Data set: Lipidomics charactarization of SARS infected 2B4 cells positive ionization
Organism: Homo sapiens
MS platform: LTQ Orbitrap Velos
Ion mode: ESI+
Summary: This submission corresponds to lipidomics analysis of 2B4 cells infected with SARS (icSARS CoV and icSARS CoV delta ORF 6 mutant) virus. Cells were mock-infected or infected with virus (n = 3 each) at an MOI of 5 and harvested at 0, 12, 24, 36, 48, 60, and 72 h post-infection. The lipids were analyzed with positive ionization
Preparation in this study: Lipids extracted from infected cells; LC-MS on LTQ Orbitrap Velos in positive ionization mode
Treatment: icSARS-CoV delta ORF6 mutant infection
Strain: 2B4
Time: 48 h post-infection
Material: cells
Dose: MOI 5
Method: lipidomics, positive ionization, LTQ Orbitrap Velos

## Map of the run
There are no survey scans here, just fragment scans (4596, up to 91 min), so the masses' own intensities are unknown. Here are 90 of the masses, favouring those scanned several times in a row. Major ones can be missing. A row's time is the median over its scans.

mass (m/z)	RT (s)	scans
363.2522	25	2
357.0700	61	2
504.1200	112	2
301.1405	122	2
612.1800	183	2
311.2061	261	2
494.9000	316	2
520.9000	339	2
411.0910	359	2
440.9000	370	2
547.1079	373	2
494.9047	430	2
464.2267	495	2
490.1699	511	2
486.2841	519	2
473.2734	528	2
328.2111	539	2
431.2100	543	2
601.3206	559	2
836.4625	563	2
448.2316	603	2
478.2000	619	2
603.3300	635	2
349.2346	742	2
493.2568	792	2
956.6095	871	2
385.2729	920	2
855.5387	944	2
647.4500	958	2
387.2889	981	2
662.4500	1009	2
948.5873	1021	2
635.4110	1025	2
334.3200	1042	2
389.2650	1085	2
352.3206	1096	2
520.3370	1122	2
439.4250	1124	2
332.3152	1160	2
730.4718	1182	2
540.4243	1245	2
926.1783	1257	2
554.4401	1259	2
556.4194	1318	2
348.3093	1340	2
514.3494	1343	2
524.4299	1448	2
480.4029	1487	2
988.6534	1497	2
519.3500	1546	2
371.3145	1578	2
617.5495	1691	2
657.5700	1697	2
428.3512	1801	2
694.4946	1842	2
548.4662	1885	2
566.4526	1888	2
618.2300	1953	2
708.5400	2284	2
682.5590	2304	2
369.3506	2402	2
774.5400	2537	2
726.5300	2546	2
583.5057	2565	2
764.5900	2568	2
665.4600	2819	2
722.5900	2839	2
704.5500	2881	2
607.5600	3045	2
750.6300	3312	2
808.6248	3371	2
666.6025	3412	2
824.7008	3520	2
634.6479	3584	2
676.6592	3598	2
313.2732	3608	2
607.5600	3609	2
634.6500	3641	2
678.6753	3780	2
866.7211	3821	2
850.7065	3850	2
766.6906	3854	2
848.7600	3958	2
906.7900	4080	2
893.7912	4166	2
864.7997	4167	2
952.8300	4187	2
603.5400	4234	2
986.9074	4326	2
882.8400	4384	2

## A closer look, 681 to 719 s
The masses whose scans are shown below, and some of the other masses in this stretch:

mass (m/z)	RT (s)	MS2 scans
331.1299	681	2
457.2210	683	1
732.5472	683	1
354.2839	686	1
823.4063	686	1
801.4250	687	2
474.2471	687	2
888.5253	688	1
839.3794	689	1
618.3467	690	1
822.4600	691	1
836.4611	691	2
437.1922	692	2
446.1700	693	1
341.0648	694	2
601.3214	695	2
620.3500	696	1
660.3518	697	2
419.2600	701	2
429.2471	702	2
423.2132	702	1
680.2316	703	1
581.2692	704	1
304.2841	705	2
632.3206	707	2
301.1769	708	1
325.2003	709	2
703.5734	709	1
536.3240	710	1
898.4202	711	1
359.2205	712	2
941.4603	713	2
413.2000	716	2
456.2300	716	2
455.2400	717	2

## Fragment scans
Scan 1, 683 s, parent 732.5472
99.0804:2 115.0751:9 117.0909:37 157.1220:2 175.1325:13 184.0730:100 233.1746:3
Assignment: By mass alone: 117.0909 C6H13O2+, 115.0751 C6H11O2+.

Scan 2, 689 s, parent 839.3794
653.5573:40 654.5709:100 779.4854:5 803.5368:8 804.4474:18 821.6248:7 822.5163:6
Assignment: Tentative composition C40H64KO16+. This ion alone may not settle the call.

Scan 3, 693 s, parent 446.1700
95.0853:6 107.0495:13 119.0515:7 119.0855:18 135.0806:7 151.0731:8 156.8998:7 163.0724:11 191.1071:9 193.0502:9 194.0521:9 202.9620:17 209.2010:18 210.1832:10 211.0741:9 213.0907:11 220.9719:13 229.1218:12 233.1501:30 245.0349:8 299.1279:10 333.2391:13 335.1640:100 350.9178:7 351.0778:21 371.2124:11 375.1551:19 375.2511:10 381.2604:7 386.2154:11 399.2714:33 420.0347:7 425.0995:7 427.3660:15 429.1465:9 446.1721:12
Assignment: By mass alone: 135.0806 C9H11O+, 119.0855 C9H11+, 107.0495 C7H7O+, 95.0853 C7H11+.

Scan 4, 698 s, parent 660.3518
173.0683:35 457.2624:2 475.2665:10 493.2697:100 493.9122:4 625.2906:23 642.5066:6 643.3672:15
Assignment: Ion formula C39H50NO8+; adduct and structure open. This scan alone may not settle the call.

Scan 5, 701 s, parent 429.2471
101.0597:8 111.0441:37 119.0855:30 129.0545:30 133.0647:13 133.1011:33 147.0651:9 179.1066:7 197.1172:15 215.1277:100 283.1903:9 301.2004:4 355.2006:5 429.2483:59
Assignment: Tentative composition C22H37O8+. This ion alone may not settle the call.
Peak formulas, by exact mass:
  101.0597: C5H9O2+
  111.0441: C6H7O2+
  119.0855: C9H11+
  129.0545: C6H9O3+
  133.0647: C9H9O+
  133.1011: C10H13+
  147.0651: C6H11O4+
  179.1066: C11H15O2+
  197.1172: C11H17O3+
  215.1277: C11H19O4+
  283.1903: C16H27O4+
  301.2004: C16H29O5+
  429.2483: precursor

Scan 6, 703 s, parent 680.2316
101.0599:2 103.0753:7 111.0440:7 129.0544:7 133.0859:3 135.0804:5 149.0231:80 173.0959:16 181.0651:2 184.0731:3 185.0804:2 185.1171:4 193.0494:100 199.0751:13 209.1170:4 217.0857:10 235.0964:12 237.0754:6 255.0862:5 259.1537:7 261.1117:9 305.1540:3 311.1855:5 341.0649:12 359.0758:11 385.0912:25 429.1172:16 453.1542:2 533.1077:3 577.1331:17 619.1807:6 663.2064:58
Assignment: Ion C35H38NO13+, likely [M+NH4]+ of C35H34O13; structure open.
Peak formulas, by exact mass:
  103.0753: C5H11O2+
  111.0440: C6H7O2+
  129.0544: C6H9O3+
  135.0804: C9H11O+
  149.0231: C8H5O3+
  173.0959: C12H13O+
  185.1171: C10H17O3+
  193.0494: C10H9O4+
  199.0751: C13H11O2+
  209.1170: C12H17O3+
  217.0857: C13H13O3+
  235.0964: C13H15O4+
  237.0754: C12H13O5+
  255.0862: C12H15O6+
  259.1537: C13H23O5+
  261.1117: C15H17O4+
  311.1855: C17H27O5+
  341.0649: C18H13O7+
  359.0758: C18H15O8+
  385.0912: C20H17O8+
  429.1172: C22H21O9+
  577.1331: C30H25O12+
  619.1807: C33H31O12+
  663.2064: C35H35O13+

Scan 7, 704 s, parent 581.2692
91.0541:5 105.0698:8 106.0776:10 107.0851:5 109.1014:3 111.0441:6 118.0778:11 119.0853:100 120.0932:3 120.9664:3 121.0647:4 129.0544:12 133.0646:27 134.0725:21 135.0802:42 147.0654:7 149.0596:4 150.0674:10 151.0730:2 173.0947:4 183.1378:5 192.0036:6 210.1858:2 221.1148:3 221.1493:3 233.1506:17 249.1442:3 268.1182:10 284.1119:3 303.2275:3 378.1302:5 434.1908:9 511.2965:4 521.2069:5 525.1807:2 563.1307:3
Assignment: By mass alone: 129.0544 C6H9O3+, 119.0853 C9H11+, 111.0441 C6H7O2+, 105.0698 C8H9+, 91.0541 C7H7+.

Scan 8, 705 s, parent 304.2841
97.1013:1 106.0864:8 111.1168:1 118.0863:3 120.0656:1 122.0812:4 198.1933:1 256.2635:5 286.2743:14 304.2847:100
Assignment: [M+H]+ of C17H37NO3; a weak lead is N,N-bis(2-hydroxyethyl)tridecan-1-amine oxide, CCCCCCCCCCCCC[N+]([O-])(CCO)CCO or something close to it.
Peak formulas, by exact mass:
  97.1013: C7H13+
  106.0864: C4H12NO2+
  111.1168: C8H15+
  118.0863: C5H12NO2+
  120.0656: C4H10NO3+
  122.0812: C4H12NO3+
  256.2635: C16H34NO+
  286.2743: C17H36NO2+
  304.2847: precursor

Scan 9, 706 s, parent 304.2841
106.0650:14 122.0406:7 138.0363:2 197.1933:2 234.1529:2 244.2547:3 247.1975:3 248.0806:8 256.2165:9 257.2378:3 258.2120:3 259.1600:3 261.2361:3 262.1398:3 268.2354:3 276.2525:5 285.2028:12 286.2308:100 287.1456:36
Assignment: Tentative composition C17H38NO3+. This scan alone may not settle the call. Much of the strong signal is not assigned to this ion.

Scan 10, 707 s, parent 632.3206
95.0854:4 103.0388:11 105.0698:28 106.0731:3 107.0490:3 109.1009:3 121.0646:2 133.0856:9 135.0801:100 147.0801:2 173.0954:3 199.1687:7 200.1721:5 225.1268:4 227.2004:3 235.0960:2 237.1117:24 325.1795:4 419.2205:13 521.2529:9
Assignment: By mass alone: 105.0698 C8H9+, 103.0388 C4H7O3+. Ranked ion formulas (unconfirmed): C37H46NO8+ 0.37.

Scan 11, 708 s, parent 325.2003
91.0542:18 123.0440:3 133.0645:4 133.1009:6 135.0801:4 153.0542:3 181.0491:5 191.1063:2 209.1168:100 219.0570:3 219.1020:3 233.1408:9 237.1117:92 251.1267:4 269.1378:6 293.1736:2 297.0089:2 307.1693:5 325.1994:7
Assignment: Ion C18H29O5+, likely [M+H]+ of C18H28O5; structure open. This scan alone may not settle the call.
Peak formulas, by exact mass:
  91.0542: C7H7+
  133.0645: C9H9O+
  133.1009: C10H13+
  181.0491: C9H9O4+
  209.1168: C12H17O3+
  237.1117: C13H17O4+
  269.1378: C14H21O5+
  325.1994: precursor

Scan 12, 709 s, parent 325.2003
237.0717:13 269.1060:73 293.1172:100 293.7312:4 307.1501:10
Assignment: Tentative composition C18H29O5+. This scan alone may not settle the call. Much of the strong signal is not assigned to this ion.

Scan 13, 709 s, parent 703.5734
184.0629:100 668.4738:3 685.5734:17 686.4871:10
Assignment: Tentative composition C39H80N2O6P+.

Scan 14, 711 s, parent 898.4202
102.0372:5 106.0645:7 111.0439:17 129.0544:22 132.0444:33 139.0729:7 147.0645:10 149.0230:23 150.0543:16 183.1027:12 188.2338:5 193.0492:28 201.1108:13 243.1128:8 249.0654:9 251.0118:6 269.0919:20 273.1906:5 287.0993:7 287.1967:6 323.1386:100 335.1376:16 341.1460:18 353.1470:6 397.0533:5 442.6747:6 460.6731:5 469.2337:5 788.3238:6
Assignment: By mass alone: 129.0544 C6H9O3+, 111.0439 C6H7O2+, 106.0645 C7H8N+.

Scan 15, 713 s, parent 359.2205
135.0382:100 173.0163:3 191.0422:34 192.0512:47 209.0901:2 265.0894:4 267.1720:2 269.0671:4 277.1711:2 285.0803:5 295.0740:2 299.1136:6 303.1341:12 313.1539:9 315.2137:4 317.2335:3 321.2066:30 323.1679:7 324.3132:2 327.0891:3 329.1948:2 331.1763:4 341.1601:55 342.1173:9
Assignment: Tentative composition C22H31O4+. This scan alone may not settle the call. Much of the strong signal is not assigned to this ion.

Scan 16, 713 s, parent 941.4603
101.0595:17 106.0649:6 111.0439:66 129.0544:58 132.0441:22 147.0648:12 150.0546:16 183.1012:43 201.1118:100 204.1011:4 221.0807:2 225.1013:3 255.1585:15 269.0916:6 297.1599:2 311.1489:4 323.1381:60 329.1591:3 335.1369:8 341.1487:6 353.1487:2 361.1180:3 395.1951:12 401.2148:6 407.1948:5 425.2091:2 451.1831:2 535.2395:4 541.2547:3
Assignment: By mass alone: 129.0544 C6H9O3+, 111.0439 C6H7O2+, 106.0649 C7H8N+, 101.0595 C5H9O2+.

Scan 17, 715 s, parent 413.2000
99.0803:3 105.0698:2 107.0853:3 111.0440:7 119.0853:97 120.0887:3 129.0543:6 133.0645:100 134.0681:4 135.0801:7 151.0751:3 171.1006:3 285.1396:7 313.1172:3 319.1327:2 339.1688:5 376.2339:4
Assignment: By mass alone: 119.0853 C9H11+, 111.0440 C6H7O2+.

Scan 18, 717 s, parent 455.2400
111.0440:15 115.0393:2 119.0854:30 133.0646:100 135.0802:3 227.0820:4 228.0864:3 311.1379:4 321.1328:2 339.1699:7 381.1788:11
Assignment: By mass alone: 119.0854 C9H11+, 111.0440 C6H7O2+.

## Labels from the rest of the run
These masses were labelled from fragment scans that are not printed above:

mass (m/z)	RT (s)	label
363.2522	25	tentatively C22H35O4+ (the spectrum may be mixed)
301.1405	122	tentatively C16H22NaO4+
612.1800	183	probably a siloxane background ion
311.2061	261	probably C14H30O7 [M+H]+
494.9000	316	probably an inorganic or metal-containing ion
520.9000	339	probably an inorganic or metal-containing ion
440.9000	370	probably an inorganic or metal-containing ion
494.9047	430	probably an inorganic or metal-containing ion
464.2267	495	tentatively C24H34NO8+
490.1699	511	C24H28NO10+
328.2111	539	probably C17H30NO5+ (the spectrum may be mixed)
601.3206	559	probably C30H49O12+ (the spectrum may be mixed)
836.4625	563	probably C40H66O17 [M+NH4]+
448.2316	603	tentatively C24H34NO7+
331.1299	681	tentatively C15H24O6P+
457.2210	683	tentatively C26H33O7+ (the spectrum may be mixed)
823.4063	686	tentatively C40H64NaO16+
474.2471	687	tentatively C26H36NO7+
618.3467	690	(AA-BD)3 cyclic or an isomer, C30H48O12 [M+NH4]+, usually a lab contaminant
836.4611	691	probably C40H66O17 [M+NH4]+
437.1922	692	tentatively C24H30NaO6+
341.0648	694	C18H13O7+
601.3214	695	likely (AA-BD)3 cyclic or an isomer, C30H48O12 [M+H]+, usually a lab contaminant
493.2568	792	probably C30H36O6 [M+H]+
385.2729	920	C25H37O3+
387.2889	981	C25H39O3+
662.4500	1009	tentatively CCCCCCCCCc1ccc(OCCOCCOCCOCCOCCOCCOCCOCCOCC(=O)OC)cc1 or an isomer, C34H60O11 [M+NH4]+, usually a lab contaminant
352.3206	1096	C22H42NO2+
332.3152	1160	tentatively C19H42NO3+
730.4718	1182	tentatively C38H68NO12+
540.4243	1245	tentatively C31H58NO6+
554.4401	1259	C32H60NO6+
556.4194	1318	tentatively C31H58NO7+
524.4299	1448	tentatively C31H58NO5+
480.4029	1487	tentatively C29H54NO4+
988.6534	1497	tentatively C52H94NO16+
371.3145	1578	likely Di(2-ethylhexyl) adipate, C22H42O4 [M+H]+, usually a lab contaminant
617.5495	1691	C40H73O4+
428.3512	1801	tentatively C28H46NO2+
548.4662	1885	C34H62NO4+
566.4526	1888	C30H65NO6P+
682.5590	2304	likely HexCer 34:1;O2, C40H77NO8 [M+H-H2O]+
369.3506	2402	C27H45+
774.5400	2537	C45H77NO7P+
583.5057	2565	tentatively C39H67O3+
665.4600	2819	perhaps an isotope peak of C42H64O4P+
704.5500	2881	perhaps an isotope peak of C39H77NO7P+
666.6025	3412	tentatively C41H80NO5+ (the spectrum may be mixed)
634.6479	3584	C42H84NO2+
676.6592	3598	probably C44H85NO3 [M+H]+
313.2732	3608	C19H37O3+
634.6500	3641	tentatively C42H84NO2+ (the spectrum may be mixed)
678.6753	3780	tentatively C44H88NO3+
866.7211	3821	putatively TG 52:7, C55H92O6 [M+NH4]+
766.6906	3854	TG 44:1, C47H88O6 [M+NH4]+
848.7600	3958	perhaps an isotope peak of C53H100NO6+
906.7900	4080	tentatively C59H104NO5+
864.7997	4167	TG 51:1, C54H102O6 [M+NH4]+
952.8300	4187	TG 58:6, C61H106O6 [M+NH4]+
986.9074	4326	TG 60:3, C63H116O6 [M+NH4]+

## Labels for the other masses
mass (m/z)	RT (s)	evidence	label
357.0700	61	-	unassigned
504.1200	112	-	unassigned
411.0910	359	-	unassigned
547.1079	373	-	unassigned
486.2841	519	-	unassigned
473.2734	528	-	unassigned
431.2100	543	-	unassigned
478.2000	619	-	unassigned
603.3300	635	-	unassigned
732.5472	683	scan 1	unassigned
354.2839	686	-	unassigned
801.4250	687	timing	probably [M+H-H2O]+ of the molecule that gives 836.4611 (C40H66O17)
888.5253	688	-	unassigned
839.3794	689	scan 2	tentatively C40H64KO16+
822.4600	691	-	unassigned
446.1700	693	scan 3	unassigned
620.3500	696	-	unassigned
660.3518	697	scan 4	probably C39H50NO8+
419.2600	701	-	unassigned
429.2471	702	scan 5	tentatively C22H37O8+
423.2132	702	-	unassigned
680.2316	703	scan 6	probably C35H34O13 [M+NH4]+
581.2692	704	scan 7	unassigned
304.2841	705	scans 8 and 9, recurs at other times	tentatively N,N-bis(2-hydroxyethyl)tridecan-1-amine oxide or an isomer, C17H37NO3 [M+H]+, usually a lab contaminant (perhaps background, or a peak's tail)
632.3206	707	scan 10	unassigned
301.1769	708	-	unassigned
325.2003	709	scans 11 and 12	probably C18H28O5 [M+H]+
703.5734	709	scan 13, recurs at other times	tentatively C39H80N2O6P+ (perhaps background, or a peak's tail)
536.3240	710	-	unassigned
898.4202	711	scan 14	unassigned
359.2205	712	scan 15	tentatively C22H31O4+ (the spectrum may be mixed)
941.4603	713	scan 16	unassigned
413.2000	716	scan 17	unassigned
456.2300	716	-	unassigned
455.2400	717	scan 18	unassigned
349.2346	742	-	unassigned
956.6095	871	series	probably a PEG-type polymer or detergent, in a series with steps of C2H4O
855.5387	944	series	probably a PEG-type polymer or detergent, in a series with steps of C2H4O
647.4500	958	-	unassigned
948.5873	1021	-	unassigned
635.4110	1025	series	probably a PEG-type polymer or detergent, in a series with steps of C2H4O
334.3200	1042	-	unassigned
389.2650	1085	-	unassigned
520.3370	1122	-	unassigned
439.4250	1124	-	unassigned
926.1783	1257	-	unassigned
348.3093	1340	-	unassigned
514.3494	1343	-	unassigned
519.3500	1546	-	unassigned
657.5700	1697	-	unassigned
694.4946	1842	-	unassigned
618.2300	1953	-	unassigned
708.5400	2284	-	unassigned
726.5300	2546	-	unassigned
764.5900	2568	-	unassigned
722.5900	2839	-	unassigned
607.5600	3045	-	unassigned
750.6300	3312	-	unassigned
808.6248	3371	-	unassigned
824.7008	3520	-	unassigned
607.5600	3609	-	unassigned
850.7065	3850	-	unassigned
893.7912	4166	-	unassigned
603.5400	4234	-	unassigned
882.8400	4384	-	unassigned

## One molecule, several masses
- At 691 s, 2 masses probably come from one molecule, C40H66O17: 836.4611 [M+NH4]+ and 801.4250 [M+H-H2O]+.